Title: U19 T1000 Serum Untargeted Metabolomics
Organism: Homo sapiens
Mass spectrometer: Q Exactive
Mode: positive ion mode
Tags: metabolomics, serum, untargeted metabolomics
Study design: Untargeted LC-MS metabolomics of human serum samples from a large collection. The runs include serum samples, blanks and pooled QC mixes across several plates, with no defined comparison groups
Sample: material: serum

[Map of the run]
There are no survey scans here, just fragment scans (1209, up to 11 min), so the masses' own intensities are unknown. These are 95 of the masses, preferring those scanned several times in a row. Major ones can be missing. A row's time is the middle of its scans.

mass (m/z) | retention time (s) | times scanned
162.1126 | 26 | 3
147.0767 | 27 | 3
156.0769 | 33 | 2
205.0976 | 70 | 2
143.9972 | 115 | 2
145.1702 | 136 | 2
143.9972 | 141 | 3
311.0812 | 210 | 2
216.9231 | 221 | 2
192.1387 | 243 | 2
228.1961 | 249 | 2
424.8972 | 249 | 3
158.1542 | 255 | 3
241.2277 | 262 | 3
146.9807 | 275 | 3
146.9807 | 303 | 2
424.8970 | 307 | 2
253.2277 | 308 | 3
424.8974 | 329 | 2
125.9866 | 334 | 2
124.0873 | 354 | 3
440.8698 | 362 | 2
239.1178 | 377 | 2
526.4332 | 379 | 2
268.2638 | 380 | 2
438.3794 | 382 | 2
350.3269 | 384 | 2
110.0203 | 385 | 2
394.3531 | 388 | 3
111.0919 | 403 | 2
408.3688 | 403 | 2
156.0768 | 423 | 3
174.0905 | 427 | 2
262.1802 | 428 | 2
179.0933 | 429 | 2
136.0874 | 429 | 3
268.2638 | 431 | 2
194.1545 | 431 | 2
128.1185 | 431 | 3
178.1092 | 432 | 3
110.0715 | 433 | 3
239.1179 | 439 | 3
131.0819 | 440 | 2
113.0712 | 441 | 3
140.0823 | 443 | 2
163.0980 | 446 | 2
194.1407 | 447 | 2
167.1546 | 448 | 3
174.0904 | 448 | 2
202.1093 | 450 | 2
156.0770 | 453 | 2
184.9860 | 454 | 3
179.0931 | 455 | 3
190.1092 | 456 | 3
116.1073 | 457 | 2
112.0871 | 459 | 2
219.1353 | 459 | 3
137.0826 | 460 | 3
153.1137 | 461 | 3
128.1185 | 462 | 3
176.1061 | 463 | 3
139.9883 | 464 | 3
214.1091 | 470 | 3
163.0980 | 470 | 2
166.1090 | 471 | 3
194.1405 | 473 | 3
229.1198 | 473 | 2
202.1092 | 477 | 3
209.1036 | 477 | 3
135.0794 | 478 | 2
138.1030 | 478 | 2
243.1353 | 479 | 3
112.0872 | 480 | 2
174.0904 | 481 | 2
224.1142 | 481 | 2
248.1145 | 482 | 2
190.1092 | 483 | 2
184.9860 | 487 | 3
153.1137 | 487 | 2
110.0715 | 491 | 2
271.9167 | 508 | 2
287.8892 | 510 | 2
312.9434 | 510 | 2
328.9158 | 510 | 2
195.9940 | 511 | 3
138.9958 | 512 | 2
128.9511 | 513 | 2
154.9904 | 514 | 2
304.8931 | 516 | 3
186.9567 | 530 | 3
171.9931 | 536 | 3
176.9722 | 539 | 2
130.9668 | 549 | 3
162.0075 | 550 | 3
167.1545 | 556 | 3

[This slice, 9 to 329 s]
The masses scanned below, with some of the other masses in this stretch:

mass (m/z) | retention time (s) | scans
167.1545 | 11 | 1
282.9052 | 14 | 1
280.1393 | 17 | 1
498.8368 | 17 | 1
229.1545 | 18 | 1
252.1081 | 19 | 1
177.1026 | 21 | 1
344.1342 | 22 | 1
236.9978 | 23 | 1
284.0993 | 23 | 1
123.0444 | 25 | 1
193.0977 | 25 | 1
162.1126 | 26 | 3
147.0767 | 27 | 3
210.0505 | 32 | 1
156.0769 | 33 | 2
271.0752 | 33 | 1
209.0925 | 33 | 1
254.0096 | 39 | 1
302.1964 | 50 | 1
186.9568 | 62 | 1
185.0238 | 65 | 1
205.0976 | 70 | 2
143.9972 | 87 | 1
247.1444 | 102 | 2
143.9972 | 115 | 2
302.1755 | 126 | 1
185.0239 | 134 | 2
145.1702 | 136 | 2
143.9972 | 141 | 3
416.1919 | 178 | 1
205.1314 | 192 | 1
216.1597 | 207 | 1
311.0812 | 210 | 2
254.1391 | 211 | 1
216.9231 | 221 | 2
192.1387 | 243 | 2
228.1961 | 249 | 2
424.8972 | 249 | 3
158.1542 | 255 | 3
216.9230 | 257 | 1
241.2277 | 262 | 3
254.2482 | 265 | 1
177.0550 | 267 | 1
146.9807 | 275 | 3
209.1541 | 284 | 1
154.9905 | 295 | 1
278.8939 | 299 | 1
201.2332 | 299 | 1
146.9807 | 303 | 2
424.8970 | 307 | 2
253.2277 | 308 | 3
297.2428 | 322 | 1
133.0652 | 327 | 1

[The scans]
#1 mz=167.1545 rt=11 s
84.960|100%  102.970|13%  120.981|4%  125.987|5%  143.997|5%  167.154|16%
Ion formula probably C10H19N2+. This spectrum alone may not be enough to confirm it. Much of the strong signal is not assigned to this ion.

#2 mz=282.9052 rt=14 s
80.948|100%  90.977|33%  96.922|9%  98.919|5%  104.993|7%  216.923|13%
Likely inorganic or metal-containing ion. Confidence 0.80.

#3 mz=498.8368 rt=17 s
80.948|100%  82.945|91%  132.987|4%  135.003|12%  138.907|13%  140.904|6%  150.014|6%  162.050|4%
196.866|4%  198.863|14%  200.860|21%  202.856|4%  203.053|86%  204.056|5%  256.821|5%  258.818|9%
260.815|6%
Likely inorganic or metal-containing ion. Confidence 0.80.

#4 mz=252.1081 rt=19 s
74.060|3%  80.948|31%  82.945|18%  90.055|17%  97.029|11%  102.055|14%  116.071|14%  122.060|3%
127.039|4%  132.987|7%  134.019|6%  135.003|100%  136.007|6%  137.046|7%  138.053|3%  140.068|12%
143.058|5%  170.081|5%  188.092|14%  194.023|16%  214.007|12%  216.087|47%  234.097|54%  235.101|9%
Ion C9H18NO7+, likely [M+H]+ of C9H17NO7; structure open.

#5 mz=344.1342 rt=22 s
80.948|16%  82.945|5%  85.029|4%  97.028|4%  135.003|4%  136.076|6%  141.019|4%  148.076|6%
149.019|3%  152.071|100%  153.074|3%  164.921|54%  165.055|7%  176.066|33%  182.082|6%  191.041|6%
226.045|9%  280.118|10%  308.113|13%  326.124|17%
Ion formula probably C15H22NO8+. Confidence 0.68.
Annotated peaks: 85.029 C4H5O2+ | 97.028 C5H5O2+ | 136.076 C8H10NO+ | 148.076 C9H10NO+ | 152.071 C8H10NO2+ | 165.055 C9H9O3+ | 182.082 C9H12NO3+ | 280.118 C14H18NO5+ | 308.113 C15H18NO6+ | 326.124 C15H20NO7+

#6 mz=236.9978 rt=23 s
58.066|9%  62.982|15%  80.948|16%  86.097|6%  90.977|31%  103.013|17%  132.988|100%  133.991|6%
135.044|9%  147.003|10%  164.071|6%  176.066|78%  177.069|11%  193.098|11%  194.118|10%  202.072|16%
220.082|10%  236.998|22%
Unassigned.

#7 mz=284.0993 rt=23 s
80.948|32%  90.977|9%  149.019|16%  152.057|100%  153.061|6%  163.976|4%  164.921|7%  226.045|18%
Tentatively Guanosine, Nc1nc2c(ncn2C2OC(CO)C(O)C2O)c(=O)[nH]1 (C10H13N5O5, [M+H]+). Confidence 0.50.
Annotated peaks: 149.019 C3H5N2O5+ | 152.057 C5H6N5O+ | 226.045 C8H8N3O5+
Chance of each structure for C10H13N5O5 [M+H]+: Guanosine, Nc1nc2c(ncn2C2OC(CO)C(O)C2O)c(=O)[nH]1: 50% | Crotonoside, Nc1nc(O)nc2c1ncn2C1OC(CO)C(O)C1O: 9% | none of these: 41%

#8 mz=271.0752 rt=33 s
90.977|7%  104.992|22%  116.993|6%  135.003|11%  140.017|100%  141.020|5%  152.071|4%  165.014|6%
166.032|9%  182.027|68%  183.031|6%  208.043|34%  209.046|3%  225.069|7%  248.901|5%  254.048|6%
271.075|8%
[M+H]+ of C11H14N2O4S, probably 3-(Cystein-S-yl)paracetamol, CC(=O)Nc1ccc(O)c(SCC(N)C(=O)O)c1. Confidence 0.74. Class: Carboxylic acids and derivatives.
Annotated peaks: 116.993 C2HN2O4+ | 140.017 C6H6NOS+ | 166.032 C8H8NOS+ | 182.027 C8H8NO2S+ (piece *Sc1cc(NC(C)=O)ccc1O) | 208.043 C10H10NO2S+ | 225.069 C10H13N2O2S+ | 254.048 C11H12NO4S+ | 271.075 C11H15N2O4S+ precursor
Chance of each structure for C11H14N2O4S [M+H]+: 3-(Cystein-S-yl)paracetamol, CC(=O)Nc1ccc(O)c(SCC(N)C(=O)O)c1: 74% | none of these: 26%

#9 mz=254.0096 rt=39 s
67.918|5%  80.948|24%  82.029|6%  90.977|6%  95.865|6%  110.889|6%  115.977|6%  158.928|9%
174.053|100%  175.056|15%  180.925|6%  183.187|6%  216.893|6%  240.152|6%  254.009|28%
[M+Na]+ of C8H9NO5S, probably Paracetamol sulfate, CC(=O)Nc1ccc(OS(=O)(=O)O)cc1. Confidence 0.77. Class: Organic sulfuric acids and derivatives.
Annotated peaks: 82.029 C4H4NO+ | 115.977 CH3NNaO2S+ | 174.053 C8H9NNaO2+ | 254.009 C8H9NNaO5S+ precursor
Chance of each structure for C8H9NO5S [M+Na]+: Paracetamol sulfate, CC(=O)Nc1ccc(OS(=O)(=O)O)cc1: 77% | Captan SO3, O=C1N=C(OS(=O)(=O)O)C2CC=CCC12: 4% | none of these: 19%

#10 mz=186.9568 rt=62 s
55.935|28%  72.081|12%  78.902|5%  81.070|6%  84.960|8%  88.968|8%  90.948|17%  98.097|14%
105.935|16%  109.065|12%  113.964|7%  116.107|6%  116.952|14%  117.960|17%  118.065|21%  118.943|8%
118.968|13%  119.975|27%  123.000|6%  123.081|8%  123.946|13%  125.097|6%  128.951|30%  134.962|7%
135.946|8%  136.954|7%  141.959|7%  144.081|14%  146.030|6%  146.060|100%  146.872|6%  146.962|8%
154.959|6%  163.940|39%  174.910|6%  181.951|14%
Likely inorganic or metal-containing ion. Confidence 0.80.

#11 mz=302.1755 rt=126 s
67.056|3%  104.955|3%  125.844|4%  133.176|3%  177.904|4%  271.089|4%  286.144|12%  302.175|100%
Ion formula probably C18H24NO3+.

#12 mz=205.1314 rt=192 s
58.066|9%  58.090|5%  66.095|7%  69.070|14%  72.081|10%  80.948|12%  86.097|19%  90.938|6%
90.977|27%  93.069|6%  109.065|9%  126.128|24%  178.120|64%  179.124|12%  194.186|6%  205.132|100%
Ion formula probably C10H18N2NaO+. Confidence 0.66.
Annotated peaks: 58.066 C3H8N+ | 69.070 C5H9+ | 72.081 C4H10N+ | 86.097 C5H12N+ | 109.065 C7H9O+ | 126.128 C8H16N+ | 178.120 C9H17NNaO+ | 205.132 C10H18N2NaO+ precursor

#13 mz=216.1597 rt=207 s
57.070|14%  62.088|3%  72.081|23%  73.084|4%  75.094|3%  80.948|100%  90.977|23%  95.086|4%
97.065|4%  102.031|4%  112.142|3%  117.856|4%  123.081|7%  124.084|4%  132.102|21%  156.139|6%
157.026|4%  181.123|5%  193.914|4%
Ion C11H22NO3+, likely [M+H]+ of C11H21NO3; structure open. Much of the strong signal is not assigned to this ion.

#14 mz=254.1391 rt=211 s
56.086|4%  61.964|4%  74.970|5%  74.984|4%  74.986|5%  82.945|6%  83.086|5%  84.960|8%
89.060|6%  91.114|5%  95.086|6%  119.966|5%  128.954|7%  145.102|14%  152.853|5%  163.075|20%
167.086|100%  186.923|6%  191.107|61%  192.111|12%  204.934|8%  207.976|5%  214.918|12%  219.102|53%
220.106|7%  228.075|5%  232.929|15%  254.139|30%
The ion is C13H20NO4+. Confidence 0.96. Class: Phenylpropanoic acids.
Annotated peaks: 83.086 C6H11+ | 89.060 C4H9O2+ | 95.086 C7H11+ | 145.102 C11H13+ | 163.075 C10H11O2+ | 191.107 C12H15O2+ | 219.102 C13H15O3+ | 254.139 C13H20NO4+ precursor

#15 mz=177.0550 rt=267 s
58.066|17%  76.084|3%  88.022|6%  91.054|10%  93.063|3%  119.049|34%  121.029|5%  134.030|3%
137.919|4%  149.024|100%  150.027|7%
[M+H-H2O]+ of C10H10O4, probably Monoethyl phthalate, CCOC(=O)c1ccccc1C(=O)O. Confidence 0.73.
Annotated peaks: 91.054 C7H7+ | 119.049 C8H7O+ | 121.029 C7H5O2+ (piece *c1ccccc1C(=O)O) | 149.024 C8H5O3+
Chance of each structure for C10H10O4 [M+H-H2O]+: Monoethyl phthalate, CCOC(=O)c1ccccc1C(=O)O: 73% | none of these: 27%

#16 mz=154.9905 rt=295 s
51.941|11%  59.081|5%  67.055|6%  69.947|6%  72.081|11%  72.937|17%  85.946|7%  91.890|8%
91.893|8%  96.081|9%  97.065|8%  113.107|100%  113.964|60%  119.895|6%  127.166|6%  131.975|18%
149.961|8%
Likely inorganic or metal-containing ion. Confidence 0.80.

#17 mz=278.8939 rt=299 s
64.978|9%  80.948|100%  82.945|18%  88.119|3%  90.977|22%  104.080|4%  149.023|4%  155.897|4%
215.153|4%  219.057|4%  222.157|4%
Likely inorganic or metal-containing ion. Confidence 0.80.

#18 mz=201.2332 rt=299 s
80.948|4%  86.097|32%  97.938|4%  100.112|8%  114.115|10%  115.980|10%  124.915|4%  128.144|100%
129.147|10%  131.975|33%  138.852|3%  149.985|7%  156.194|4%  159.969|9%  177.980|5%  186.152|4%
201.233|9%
Ion formula probably C12H29N2+. Confidence 0.85. Class: Organonitrogen compounds.
Annotated peaks: 86.097 C5H12N+ | 100.112 C6H14N+ | 128.144 C8H18N+ | 201.233 C12H29N2+ precursor
Chance of each structure for C12H28N2 [M+H]+: N,N,N',N'-tetraethylbutane-1,4-diamine, CCN(CC)CCCCN(CC)CC: 10% | none of these: 90%

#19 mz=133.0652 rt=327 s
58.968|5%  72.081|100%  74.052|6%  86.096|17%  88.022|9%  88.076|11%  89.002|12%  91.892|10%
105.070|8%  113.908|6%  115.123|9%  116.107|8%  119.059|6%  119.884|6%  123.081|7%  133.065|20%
Low-mass fragments fit 105.070 C8H9+, 86.096 C5H12N+, 72.081 C4H10N+.

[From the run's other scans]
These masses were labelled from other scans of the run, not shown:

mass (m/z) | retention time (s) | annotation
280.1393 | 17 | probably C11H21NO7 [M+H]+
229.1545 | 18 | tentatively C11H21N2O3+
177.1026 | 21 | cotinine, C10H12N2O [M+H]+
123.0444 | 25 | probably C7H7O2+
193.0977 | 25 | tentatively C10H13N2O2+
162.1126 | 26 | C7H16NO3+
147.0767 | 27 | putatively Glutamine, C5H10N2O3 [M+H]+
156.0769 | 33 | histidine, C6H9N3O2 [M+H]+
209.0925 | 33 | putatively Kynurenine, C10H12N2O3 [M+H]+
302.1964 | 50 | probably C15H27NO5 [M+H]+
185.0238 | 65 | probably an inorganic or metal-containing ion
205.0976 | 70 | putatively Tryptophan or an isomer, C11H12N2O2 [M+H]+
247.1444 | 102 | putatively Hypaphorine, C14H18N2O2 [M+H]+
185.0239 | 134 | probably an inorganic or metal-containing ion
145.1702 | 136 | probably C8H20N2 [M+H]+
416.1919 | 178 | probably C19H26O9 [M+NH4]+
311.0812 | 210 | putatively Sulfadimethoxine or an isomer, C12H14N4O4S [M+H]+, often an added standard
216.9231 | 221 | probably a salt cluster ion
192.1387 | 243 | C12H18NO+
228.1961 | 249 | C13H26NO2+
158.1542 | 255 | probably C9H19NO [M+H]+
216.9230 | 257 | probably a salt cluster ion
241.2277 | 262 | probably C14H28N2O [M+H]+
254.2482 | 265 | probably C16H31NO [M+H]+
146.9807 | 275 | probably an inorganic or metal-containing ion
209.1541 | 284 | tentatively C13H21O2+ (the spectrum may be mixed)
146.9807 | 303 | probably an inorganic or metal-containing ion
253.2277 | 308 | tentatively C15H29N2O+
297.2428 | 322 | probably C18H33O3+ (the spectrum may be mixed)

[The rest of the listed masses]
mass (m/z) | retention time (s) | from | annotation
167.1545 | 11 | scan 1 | tentatively C10H19N2+ (the spectrum may be mixed)
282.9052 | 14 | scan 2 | probably an inorganic or metal-containing ion
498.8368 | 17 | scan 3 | probably an inorganic or metal-containing ion
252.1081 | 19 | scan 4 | probably C9H17NO7 [M+H]+
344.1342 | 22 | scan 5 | tentatively C15H22NO8+
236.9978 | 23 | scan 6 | no label
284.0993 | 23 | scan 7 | tentatively Guanosine, C10H13N5O5 [M+H]+
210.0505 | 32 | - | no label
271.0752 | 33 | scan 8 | likely 3-(Cystein-S-yl)paracetamol, C11H14N2O4S [M+H]+
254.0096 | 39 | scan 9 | likely Paracetamol sulfate, C8H9NO5S [M+Na]+
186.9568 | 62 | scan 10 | probably an inorganic or metal-containing ion
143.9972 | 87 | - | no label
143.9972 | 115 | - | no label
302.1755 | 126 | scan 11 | tentatively C18H24NO3+
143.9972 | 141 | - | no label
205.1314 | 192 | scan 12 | tentatively C10H18N2NaO+
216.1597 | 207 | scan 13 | probably C11H21NO3 [M+H]+ (the spectrum may be mixed)
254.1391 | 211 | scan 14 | C13H20NO4+
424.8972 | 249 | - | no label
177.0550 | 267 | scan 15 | likely Monoethyl phthalate, C10H10O4 [M+H-H2O]+, usually a lab contaminant
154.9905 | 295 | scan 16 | probably an inorganic or metal-containing ion
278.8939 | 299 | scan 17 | probably an inorganic or metal-containing ion
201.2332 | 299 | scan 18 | tentatively C12H29N2+
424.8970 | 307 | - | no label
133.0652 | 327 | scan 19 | no label